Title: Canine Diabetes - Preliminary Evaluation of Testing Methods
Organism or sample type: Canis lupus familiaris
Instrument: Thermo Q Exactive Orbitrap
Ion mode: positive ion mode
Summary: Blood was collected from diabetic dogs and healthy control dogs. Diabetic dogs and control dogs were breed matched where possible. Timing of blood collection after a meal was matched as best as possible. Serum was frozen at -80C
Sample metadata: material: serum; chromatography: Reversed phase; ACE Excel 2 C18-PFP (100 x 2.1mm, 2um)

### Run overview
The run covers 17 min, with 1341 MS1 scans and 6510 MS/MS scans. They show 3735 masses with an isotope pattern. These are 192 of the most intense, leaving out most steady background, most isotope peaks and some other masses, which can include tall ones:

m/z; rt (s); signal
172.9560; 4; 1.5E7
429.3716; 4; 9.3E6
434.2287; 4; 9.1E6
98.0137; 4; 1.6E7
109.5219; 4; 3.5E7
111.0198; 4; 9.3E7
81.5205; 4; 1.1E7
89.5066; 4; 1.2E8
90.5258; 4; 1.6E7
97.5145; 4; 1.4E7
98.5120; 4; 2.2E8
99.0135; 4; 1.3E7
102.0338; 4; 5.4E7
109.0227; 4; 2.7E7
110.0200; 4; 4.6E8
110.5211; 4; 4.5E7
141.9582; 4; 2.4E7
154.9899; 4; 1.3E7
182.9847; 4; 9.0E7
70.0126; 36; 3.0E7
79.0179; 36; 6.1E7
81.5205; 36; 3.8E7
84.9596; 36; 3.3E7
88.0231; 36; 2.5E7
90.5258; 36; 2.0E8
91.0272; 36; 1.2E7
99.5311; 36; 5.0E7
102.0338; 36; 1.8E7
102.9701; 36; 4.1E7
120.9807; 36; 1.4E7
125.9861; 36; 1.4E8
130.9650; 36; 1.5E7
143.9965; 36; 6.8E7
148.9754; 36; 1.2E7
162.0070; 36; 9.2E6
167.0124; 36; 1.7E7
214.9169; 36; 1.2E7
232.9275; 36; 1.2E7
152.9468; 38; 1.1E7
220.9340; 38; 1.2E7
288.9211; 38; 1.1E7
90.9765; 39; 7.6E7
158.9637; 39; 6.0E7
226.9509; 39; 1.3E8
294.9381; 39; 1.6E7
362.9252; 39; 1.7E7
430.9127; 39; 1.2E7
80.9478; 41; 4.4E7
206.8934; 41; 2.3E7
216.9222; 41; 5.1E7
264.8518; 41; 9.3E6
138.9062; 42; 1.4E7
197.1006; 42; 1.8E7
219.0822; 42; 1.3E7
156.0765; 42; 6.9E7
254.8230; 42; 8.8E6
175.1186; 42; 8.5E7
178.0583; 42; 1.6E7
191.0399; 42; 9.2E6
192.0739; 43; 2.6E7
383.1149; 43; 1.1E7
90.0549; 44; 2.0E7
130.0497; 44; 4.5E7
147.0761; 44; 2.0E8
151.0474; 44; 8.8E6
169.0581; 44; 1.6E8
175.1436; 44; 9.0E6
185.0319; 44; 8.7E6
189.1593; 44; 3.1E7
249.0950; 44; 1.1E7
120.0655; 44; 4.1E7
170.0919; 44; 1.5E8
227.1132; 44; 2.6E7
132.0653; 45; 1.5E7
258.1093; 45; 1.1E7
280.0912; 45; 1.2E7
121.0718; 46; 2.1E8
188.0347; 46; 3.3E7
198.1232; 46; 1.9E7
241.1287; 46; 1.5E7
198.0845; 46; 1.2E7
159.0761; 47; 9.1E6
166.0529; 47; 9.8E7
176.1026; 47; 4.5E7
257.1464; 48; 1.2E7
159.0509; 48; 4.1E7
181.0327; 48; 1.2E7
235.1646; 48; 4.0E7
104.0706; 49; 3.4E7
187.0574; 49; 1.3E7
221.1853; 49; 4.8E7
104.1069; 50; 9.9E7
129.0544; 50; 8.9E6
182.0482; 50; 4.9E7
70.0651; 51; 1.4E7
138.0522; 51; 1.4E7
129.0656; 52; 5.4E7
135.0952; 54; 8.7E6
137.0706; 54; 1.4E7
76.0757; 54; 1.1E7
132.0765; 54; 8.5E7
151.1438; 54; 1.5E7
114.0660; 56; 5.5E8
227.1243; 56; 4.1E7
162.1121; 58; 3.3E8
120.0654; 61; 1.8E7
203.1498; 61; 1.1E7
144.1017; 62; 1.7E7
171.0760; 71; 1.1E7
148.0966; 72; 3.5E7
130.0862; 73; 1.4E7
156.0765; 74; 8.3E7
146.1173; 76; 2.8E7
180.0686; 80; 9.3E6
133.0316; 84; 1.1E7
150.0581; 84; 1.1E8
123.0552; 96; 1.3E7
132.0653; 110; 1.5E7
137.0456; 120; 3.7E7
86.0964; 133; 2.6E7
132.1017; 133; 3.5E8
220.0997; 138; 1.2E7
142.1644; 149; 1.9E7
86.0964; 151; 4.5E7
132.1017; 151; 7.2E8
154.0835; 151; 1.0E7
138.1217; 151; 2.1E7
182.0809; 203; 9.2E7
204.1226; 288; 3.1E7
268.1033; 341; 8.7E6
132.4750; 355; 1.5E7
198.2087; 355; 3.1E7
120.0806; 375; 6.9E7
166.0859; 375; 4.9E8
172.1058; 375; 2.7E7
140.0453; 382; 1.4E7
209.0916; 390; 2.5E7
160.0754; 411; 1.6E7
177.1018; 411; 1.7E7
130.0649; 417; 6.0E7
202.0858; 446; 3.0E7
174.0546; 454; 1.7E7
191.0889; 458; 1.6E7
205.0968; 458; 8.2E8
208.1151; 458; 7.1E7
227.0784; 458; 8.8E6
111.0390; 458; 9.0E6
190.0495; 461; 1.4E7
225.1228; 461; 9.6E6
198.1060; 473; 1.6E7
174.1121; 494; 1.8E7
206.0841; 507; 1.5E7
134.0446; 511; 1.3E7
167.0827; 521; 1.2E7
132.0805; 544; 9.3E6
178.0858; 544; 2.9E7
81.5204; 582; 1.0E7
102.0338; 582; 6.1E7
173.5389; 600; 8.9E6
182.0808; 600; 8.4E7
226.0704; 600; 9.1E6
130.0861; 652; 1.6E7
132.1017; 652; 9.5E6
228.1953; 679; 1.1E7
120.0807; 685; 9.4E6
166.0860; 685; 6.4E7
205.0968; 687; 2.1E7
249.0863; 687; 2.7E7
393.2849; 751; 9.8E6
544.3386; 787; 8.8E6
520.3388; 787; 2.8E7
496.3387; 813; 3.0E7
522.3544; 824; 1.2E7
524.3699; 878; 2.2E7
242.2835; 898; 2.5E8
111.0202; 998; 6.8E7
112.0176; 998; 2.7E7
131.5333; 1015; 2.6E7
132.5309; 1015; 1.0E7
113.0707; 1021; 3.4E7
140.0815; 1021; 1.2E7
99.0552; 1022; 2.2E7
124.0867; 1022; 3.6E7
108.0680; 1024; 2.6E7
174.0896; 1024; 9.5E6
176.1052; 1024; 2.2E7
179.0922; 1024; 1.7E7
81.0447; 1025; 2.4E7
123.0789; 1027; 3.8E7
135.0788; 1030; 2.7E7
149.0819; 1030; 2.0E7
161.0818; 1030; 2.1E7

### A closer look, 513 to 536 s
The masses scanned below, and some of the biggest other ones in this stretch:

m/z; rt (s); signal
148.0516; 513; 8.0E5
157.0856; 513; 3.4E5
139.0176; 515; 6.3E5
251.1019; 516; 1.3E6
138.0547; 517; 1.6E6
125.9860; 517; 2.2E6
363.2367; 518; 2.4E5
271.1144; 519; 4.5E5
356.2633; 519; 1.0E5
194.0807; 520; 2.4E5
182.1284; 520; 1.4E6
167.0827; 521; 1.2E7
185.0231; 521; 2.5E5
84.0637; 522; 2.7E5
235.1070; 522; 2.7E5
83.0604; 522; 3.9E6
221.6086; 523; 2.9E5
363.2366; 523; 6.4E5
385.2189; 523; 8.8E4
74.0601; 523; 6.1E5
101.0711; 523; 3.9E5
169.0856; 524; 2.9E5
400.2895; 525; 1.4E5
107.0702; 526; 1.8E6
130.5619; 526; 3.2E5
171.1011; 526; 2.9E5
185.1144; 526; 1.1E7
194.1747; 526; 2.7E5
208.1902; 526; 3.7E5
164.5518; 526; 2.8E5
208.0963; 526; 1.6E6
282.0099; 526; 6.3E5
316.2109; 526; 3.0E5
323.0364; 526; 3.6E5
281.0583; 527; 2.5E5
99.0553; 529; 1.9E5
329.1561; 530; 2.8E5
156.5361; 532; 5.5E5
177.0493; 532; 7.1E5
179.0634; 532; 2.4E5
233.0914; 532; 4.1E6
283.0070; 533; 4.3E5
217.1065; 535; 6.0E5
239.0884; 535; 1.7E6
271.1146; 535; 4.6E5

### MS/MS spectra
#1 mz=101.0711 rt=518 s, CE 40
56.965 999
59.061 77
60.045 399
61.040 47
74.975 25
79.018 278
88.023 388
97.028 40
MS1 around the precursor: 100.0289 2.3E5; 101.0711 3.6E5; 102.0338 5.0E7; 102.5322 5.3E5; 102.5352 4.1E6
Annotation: Ion formula probably C4H9N2O+. Another ion of the same compound would help confirm this. Some main peaks are unassigned, so the spectrum may be mixed.

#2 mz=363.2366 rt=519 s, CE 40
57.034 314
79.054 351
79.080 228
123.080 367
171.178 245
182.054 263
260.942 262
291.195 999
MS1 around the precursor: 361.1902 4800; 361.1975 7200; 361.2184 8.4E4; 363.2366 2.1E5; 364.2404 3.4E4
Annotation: Ion C18H35O7+, likely [M+H]+ of C18H34O7; structure open. This scan alone may not settle the call.
Annotated peaks:
- 57.034 C3H5O+
- 79.054 C6H7+
- 123.080 C8H11O+
- 291.195 C18H27O3+

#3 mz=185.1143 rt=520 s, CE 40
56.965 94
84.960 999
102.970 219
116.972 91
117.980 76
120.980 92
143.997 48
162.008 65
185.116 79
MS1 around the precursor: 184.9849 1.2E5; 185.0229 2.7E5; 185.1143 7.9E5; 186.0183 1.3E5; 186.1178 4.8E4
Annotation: Composition C8H18NaO3+; not identified further. Another ion of the same compound would help confirm this. Some main peaks are unassigned, so the spectrum may be mixed.

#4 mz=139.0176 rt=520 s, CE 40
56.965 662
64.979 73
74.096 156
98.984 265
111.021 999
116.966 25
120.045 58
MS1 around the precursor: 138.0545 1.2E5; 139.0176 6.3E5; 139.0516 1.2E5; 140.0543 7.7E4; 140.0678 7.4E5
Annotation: Reads as inorganic or metal-containing ion. This scan alone may not settle the call.

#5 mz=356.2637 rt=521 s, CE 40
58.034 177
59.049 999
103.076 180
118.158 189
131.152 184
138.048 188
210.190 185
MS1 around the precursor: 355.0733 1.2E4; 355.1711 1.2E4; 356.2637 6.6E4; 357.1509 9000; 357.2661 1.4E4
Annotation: No formula scored well. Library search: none.

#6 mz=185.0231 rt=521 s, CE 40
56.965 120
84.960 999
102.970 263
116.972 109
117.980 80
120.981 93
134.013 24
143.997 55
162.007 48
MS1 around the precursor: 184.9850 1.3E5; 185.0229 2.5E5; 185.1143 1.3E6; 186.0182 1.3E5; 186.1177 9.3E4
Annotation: Likely calcium adduct ion: CaC5H9N2O3+. The spectrum may be mixed.

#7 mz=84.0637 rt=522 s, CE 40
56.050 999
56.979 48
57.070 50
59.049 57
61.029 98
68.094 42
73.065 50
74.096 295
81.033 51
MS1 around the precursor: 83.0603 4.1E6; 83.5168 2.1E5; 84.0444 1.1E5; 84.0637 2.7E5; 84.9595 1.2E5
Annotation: Ion C4H7N2+, likely [M+H]+ of C4H6N2; structure open. The selected precursor is its M+1 isotope peak. The spectrum may be mixed.

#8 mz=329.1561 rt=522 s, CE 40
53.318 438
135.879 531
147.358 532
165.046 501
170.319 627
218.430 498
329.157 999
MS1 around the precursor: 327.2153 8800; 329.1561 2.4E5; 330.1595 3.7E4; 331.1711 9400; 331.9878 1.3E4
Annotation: Ion formula probably C14H26NaO7+. This scan alone may not settle the call. Some main peaks are unassigned, so the spectrum may be mixed.

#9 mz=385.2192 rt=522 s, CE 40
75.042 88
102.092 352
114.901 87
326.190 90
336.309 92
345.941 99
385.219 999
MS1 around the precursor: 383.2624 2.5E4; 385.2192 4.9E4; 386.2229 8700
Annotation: Composition C18H34NaO7+; not identified further. Another ion of the same compound would help confirm this.

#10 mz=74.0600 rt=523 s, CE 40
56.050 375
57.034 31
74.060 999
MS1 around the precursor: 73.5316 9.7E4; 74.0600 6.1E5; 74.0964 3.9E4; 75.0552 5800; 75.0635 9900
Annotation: Ion C3H8NO+, likely [M+H]+ of C3H7NO; structure open.
Ranked candidates for C3H7NO [M+H]+:
- 24% Aminoacetone, CC(=O)CN
- 6% Acetone oxime, CC(C)=NO
- 3% N-Methylacetamide, CNC(C)=O
- 3% 3-Aminopropanal, NCCC=O
- 64% other
Annotated peaks:
- 56.050 C3H6N+
- 57.034 C3H5O+
- 74.060 precursor

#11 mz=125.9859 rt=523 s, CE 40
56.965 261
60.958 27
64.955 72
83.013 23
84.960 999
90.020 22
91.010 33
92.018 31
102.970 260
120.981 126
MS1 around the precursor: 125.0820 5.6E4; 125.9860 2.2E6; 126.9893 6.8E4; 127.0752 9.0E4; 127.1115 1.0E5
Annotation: Likely calcium adduct ion: CaC3H4NO2+.

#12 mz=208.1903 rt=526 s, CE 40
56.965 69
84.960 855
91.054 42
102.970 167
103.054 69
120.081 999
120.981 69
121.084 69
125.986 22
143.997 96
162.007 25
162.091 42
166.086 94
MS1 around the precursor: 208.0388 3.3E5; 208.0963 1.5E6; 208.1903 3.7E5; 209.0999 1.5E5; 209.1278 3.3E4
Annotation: Ion formula probably C10H26NO3+. The call may need more than this one scan. Some main peaks are unassigned, so the spectrum may be mixed. The spectrum may be mixed.

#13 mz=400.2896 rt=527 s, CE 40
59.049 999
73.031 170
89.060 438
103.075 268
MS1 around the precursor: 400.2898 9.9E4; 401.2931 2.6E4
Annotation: Ion formula probably C18H42NO8+. This scan alone may not settle the call.
Ranked candidates for C18H38O8 [M+NH4]+:
- 15% 1,4-bis[2-[2-(2-methoxyethoxy)ethoxy]ethoxy]butane, COCCOCCOCCOCCCCOCCOCCOCCOC
- 4% COCCOCCOCCOCCOCCOCCOCCOC(C)C
- 81% other
Annotated peaks:
- 59.049 C3H7O+
- 89.060 C4H9O2+
- 103.075 C5H11O2+

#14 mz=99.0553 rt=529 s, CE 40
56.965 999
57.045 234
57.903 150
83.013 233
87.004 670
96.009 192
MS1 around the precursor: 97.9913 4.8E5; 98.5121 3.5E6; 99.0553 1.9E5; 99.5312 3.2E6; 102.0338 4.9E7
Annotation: Ion formula probably C4H7N2O+. The call may need more than this one scan. The spectrum may be mixed.

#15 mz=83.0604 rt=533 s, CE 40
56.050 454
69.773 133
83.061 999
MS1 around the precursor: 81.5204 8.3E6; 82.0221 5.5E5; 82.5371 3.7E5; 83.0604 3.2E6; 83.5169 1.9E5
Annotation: Composition C4H7N2+; not identified further. This scan alone may not settle the call.
Ranked candidates for C4H6N2 [M+H]+:
- 19% Fomepizole, Cc1cn[nH]c1
- 5% 1-Methylimidazole, Cn1ccnc1
- 76% other
Annotated peaks:
- 56.050 C3H6N+
- 83.061 precursor

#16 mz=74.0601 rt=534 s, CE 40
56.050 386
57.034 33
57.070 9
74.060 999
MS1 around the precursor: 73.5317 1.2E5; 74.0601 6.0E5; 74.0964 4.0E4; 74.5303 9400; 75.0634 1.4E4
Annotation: [M+H]+ of C3H7NO; best candidate, uncertain: Aminoacetone, CC(=O)CN.
Ranked candidates for C3H7NO [M+H]+:
- 52% Aminoacetone, CC(=O)CN
- 48% other
Annotated peaks:
- 56.050 C3H6N+
- 57.034 C3H5O+
- 74.060 precursor

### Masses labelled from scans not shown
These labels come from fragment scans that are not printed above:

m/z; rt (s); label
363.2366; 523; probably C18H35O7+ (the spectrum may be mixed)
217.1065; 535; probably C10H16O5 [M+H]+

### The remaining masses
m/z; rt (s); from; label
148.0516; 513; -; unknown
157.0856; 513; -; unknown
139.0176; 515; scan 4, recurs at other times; probably an inorganic or metal-containing ion (perhaps background, or a peak's tail)
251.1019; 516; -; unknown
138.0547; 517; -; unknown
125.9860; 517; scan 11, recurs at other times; probably a calcium adduct ion (perhaps background, or a peak's tail)
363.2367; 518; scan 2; probably C18H34O7 [M+H]+
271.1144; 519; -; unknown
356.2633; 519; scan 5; unknown
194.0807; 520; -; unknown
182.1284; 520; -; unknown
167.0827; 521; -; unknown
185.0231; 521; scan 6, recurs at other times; probably a calcium adduct ion (perhaps background, or a peak's tail)
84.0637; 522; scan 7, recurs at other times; perhaps an isotope peak of C4H7N2+ (perhaps background, or a peak's tail)
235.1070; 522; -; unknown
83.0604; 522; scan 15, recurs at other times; probably C4H7N2+ (perhaps background, or a peak's tail)
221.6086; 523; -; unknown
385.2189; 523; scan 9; probably C18H34NaO7+
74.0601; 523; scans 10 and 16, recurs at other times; tentatively Aminoacetone, C3H7NO [M+H]+ (perhaps background, or a peak's tail)
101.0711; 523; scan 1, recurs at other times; tentatively C4H9N2O+ (the spectrum may be mixed) (perhaps background, or a peak's tail)
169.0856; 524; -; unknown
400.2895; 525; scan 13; tentatively C18H42NO8+
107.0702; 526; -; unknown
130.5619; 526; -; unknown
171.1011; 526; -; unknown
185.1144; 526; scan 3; probably C8H18NaO3+ (the spectrum may be mixed)
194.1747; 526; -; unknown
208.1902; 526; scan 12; tentatively C10H26NO3+ (the spectrum may be mixed)
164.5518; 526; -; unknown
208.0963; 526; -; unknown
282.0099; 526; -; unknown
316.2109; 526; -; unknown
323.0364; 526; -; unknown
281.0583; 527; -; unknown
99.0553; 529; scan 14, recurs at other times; tentatively C4H7N2O+ (the spectrum may be mixed) (perhaps background, or a peak's tail)
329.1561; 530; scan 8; tentatively C14H26NaO7+ (the spectrum may be mixed)
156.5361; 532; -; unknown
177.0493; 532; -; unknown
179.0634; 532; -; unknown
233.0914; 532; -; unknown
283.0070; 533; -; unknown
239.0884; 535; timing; probably [M+Na]+ of the molecule that gives 217.1065 (C10H16O5)
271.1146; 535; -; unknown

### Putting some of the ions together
- At 535 s, 2 masses probably come from one molecule, C10H16O5: 217.1065 [M+H]+ and 239.0884 [M+Na]+.